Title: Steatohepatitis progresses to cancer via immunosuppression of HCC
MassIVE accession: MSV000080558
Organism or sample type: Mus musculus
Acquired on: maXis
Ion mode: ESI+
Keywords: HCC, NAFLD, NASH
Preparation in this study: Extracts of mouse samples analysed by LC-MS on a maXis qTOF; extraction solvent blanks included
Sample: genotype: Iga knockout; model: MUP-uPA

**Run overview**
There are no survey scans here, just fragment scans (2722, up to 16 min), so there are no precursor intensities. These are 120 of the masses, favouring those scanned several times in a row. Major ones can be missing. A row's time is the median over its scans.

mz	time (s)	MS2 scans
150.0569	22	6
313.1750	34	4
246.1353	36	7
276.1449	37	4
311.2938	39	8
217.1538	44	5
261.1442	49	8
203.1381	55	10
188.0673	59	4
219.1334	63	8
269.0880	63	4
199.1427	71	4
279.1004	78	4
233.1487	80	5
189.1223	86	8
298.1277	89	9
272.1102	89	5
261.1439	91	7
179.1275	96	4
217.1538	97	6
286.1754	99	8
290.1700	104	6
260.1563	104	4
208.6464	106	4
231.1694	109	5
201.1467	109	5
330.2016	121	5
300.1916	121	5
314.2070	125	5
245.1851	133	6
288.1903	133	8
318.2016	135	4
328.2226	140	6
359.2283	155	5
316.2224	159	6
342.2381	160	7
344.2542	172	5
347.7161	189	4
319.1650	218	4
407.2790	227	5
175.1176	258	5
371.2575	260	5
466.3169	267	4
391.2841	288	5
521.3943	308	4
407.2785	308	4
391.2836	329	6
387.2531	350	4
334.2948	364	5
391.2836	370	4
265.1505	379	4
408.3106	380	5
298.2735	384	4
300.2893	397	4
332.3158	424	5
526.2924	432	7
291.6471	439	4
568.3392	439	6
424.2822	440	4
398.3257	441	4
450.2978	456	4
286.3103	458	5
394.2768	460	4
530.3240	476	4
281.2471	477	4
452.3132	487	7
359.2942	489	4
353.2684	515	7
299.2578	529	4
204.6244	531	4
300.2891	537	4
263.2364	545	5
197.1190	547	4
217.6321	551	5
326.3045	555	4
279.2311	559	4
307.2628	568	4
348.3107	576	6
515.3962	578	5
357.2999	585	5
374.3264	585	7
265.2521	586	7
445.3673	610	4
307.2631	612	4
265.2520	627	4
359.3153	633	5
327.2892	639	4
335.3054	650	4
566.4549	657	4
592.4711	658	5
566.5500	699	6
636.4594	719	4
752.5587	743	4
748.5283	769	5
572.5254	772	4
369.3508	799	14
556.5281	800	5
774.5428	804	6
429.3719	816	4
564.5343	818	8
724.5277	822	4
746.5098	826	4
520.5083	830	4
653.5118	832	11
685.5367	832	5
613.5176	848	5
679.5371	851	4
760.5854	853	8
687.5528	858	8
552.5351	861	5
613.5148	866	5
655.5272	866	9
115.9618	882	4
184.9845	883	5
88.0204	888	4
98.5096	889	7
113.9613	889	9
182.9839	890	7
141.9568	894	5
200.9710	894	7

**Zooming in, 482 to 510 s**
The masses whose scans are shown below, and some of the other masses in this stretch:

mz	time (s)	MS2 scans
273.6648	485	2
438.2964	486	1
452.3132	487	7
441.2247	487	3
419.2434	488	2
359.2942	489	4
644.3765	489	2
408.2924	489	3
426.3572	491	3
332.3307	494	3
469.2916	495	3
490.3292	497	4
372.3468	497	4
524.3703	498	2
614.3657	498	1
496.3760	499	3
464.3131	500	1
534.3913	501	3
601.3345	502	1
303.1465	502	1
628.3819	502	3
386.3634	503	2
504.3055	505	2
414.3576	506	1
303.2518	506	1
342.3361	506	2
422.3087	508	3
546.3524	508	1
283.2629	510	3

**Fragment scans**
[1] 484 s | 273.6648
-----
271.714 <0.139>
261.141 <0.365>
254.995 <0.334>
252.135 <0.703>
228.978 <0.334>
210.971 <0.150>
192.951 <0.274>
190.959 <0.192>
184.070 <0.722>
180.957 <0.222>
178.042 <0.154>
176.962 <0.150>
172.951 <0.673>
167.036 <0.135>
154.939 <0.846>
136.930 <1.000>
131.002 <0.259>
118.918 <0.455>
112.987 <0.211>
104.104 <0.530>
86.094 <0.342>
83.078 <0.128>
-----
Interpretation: Likely inorganic or metal-containing ion.

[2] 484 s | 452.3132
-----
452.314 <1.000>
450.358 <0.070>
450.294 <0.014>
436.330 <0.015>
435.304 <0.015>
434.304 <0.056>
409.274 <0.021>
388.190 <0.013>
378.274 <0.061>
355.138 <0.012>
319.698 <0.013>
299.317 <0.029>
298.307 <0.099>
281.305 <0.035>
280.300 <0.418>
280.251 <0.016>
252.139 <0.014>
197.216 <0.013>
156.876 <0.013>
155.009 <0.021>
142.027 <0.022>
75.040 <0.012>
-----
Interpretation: Ion formula probably C22H47NO6P+. A better scan would help confirm this.
Peaks:
- 280.300 C19H38N+
- 378.274 C19H41NO4P+ (C3H6O2 lost)
- 434.304 C22H45NO5P+ (H2O lost)
- 452.314 precursor

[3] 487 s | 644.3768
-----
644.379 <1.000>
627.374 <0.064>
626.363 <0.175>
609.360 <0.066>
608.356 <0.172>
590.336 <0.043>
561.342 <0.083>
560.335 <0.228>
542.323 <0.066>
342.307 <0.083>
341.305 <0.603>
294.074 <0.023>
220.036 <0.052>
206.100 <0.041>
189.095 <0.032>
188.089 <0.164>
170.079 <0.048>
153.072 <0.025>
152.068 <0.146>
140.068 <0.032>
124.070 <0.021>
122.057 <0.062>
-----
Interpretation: Likely formula C29H58NO12P ([M+H]+, ion C29H59NO12P+).
Ranked candidates for C29H58NO12P [M+H]+:
- CCCCCCCCCCCCCCCCCC(=O)OCC(O)COP(=O)(O)OCCNCC1(O)OCC(O)C(O)C1O 0.32
- CCCCCCCCCCCCCCCCCC(=O)OC(CO)COP(=O)(O)OCCNCC1(O)OCC(O)C(O)C1O 0.17
- none of these 0.51
Peaks:
- 220.036 C7H11NO5P+
- 341.305 C21H41O3+
- 542.323 C28H49NO7P+
- 560.335 C28H51NO8P+
- 608.356 C29H55NO10P+ (2 H2O lost)
- 626.363 C29H57NO11P+ (H2O lost)
- 644.379 precursor

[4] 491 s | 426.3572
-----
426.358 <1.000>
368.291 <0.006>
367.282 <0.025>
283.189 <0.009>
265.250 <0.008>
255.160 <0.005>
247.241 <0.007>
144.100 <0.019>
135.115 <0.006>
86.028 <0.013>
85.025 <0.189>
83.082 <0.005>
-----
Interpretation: Lipid CAR 18:1 (C25H47NO4, [M+H]+), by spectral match.
Peaks:
- 144.100 C7H14NO2+
- 247.241 C18H31+
- 265.250 C18H33O+
- 283.189 C16H27O4+
- 367.282 C22H39O4+ (C3H9N lost)
- 426.358 precursor

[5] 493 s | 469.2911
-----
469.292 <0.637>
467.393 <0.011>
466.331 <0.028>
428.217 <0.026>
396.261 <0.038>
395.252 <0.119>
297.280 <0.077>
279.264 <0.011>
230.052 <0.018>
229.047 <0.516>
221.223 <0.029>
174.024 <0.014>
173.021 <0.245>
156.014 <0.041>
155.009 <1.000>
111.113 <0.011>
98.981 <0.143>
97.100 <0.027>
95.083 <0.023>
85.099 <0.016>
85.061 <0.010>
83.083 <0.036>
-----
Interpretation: Ion formula probably C22H46O8P+. May be an in-source fragment.

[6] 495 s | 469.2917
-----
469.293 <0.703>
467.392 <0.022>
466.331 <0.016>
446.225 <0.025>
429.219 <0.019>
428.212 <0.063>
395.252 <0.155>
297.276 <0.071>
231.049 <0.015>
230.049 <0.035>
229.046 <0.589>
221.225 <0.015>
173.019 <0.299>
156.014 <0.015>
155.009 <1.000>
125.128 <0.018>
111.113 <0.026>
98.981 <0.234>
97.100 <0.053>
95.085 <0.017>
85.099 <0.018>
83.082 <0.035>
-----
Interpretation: Lipid LPG O-16:1 (C22H45O8P, [M+H]+); chains and positions are not fixed.
Peaks:
- 155.009 C3H8O5P+
- 173.019 C3H10O6P+
- 229.046 C6H14O7P+
- 297.276 C19H37O2+
- 395.252 C19H40O6P+ (C3H6O2 lost)
- 469.293 precursor

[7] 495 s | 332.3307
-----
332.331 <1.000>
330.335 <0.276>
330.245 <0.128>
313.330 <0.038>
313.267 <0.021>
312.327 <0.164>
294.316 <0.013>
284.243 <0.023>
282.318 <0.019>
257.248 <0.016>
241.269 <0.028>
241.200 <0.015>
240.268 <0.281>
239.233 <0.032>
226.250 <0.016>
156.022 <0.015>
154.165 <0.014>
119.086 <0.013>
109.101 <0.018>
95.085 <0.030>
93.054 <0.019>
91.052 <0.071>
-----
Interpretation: The ion is C23H42N+. A better scan would help confirm this.

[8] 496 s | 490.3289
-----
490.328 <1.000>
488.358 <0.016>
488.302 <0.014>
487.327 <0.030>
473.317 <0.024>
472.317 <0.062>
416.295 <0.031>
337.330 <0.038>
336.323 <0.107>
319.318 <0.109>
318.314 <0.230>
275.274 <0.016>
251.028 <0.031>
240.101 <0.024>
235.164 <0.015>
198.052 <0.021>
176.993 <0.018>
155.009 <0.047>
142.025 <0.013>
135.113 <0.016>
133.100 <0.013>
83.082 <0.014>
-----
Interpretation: Likely formula C25H48NO6P ([M+H]+, ion C25H49NO6P+).

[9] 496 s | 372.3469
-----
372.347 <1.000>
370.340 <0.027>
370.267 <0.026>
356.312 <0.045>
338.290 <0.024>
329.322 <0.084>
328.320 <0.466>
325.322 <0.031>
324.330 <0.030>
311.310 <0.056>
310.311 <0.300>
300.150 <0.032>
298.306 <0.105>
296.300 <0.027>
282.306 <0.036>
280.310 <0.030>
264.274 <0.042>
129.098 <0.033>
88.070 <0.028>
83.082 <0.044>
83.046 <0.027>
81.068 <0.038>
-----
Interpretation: The ion is C22H46NO3+.
Peaks:
- 310.311 C20H40NO+ (C2H6O2 lost)
- 328.320 C20H42NO2+ (C2H4O lost)
- 372.347 precursor

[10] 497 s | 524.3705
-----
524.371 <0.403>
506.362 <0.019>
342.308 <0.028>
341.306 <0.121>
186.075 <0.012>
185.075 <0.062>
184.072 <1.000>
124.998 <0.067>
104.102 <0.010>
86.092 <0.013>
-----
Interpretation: The ion is C26H55NO7P+.
Peaks:
- 184.072 C5H15NO4P+
- 524.371 precursor

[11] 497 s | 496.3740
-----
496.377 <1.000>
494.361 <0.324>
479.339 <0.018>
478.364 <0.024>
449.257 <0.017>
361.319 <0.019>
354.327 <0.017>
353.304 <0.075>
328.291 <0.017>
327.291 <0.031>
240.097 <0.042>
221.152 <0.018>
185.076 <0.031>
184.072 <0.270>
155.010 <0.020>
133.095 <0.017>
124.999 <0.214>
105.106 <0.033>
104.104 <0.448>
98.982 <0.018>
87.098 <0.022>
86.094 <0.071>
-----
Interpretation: The ion is C25H55NO6P+.

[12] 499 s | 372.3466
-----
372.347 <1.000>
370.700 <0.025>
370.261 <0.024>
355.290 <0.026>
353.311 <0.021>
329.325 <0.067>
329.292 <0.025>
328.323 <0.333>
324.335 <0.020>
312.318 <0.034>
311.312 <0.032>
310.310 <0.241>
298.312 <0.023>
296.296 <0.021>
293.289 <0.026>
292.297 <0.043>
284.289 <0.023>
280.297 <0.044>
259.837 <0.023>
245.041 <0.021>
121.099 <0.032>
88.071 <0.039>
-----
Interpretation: The ion is C22H46NO3+. A better scan would help confirm this.

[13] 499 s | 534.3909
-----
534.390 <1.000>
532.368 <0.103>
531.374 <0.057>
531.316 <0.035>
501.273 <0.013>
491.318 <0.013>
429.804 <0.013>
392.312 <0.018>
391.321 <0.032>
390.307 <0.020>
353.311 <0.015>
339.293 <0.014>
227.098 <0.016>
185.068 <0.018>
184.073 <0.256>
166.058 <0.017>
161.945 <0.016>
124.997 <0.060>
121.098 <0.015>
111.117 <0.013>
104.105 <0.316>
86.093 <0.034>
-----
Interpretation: The ion is C28H57NO6P+. A better scan would help confirm this.

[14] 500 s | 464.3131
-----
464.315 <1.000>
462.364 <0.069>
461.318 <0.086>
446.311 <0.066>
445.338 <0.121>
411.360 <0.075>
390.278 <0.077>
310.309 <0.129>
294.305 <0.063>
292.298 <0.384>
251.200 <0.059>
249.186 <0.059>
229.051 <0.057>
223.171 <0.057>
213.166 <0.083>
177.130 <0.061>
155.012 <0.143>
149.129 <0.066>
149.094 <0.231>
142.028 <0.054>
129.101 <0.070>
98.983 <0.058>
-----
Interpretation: The ion is C23H47NO6P+. A better scan would help confirm this.

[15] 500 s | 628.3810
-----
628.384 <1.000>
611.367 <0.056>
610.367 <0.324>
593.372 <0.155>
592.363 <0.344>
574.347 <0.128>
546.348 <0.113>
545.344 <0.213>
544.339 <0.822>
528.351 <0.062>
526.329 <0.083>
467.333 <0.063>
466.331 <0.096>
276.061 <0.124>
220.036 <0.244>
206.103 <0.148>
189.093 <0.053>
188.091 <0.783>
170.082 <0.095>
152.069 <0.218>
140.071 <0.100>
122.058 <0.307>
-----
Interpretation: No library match. No formula scored well. Precursor loses H2O to 610.367, 3 H2O to 574.347. Small ions: 140.071 C7H10NO2+.

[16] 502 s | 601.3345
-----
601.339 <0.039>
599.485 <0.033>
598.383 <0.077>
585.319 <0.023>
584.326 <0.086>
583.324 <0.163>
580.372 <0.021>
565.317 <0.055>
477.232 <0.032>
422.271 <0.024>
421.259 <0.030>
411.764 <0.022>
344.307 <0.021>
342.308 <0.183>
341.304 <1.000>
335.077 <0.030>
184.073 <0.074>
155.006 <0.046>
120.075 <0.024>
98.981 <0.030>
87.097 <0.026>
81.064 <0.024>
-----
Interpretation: Probably LPI 18:0, C27H53O12P, as [M+H]+. A better scan would help confirm this.
Peaks:
- 341.304 C21H41O3+
- 583.324 C27H52O11P+ (H2O lost)
- 601.339 precursor

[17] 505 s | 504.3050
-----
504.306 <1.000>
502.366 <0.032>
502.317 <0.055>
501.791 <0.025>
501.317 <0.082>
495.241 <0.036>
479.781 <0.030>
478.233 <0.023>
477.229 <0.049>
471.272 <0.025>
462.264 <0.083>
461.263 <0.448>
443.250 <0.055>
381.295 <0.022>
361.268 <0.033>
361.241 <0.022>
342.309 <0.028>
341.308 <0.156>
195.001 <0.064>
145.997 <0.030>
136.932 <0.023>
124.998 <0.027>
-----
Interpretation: A weak lead: LPE 18:0, C23H48NO7P, [M+Na]+. A better scan would help confirm this.
Peaks:
- 145.997 C2H6NNaO3P+
- 381.295 C21H42NaO4+
- 443.250 C21H41NaO6P+ (C2H7NO lost)
- 461.263 C21H43NaO7P+ (C2H5N lost)
- 504.306 precursor

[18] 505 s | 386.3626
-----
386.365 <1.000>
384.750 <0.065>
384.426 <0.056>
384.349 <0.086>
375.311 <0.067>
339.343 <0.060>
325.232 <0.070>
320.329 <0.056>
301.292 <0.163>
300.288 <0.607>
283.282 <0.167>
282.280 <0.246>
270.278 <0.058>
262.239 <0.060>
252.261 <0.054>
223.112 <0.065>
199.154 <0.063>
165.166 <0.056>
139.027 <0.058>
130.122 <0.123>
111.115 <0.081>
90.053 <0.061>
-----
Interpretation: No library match. Tentative formulas, best first: C23H48NO3+ 0.37. Small ions: 130.122 C7H16NO+.

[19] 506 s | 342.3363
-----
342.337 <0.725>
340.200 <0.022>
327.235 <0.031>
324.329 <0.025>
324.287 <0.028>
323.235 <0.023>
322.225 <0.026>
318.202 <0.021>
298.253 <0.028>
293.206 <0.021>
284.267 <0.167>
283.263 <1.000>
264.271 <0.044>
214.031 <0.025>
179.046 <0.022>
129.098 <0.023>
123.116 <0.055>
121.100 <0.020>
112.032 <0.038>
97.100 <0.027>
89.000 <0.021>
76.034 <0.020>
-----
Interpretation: The ion is C21H44NO2+.
Peaks:
- 123.116 C9H15+
- 283.263 C18H35O2+ (C3H9N lost)
- 342.337 precursor

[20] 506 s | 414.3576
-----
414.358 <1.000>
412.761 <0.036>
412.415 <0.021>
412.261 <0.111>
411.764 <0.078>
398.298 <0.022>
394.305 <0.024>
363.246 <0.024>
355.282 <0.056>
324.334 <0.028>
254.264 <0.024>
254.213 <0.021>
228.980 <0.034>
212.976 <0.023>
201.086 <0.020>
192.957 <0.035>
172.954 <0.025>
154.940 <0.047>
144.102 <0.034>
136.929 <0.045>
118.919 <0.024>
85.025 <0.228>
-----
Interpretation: Ion formula probably C24H48NO4+.

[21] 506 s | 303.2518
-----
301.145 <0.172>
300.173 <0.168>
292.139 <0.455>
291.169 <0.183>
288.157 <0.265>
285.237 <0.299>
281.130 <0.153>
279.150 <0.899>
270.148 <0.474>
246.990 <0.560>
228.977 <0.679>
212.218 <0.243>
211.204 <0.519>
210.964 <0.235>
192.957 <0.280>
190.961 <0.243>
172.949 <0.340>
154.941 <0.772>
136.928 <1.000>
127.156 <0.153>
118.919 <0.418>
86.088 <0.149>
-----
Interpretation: The ion is C17H35O4+. A better scan would help confirm this. Much of the strong signal is not assigned to this ion.

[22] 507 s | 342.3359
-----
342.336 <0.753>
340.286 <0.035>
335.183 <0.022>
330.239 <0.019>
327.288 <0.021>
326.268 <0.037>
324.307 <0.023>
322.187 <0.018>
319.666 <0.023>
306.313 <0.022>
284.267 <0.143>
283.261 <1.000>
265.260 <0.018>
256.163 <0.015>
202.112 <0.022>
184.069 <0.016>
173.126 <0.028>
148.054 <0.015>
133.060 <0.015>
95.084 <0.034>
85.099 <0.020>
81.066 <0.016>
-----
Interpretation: The ion is C21H44NO2+. A better scan would help confirm this.
Peaks:
- 283.261 C18H35O2+ (C3H9N lost)
- 342.336 precursor

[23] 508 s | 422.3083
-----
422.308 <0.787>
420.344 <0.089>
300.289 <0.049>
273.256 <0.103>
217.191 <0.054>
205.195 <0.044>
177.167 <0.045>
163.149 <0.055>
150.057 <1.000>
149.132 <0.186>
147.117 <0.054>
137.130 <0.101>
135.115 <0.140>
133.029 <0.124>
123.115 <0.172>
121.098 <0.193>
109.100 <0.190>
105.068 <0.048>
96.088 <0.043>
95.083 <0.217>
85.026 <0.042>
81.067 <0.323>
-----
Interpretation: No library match. No formula scored well. Small ions: 149.132 C11H17+, 147.117 C11H15+.

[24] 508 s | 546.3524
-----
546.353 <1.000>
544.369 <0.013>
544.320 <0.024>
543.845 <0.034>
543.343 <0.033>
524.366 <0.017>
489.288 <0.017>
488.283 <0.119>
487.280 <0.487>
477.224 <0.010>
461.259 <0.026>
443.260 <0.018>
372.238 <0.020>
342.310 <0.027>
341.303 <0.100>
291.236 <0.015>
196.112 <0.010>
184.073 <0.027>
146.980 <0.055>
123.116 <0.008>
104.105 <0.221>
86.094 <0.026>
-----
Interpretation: A weak lead: LPC 18:0, C26H54NO7P, [M+Na]+.
Peaks:
- 341.303 C21H41O3+
- 487.280 C23H45NaO7P+ (C3H9N lost)
- 546.353 precursor

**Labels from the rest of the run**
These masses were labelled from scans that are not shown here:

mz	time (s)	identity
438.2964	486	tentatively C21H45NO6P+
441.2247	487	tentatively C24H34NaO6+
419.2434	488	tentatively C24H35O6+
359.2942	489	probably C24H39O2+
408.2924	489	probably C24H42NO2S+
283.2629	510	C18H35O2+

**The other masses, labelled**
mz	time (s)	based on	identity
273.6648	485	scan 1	probably an inorganic or metal-containing ion
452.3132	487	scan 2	tentatively C22H47NO6P+
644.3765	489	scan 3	probably C29H58NO12P [M+H]+
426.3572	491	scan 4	putatively CAR 18:1, C25H47NO4 [M+H]+
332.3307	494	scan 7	probably C23H42N+
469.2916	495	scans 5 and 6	LPG O-16:1, C22H45O8P [M+H]+
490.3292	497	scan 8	probably C25H48NO6P [M+H]+
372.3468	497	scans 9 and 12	C22H46NO3+
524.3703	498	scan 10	C26H55NO7P+
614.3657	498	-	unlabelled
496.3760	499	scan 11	probably C25H55NO6P+
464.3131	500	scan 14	probably C23H47NO6P+
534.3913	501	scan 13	probably C28H57NO6P+
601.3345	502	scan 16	likely LPI 18:0, C27H53O12P [M+H]+
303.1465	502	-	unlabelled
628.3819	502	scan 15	unlabelled
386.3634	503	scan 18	unlabelled
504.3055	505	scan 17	tentatively LPE 18:0, C23H48NO7P [M+Na]+
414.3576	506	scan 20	tentatively C24H48NO4+
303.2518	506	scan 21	probably C17H35O4+ (the spectrum may be mixed)
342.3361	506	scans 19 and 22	C21H44NO2+
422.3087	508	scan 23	unlabelled
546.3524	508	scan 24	tentatively LPC 18:0, C26H54NO7P [M+Na]+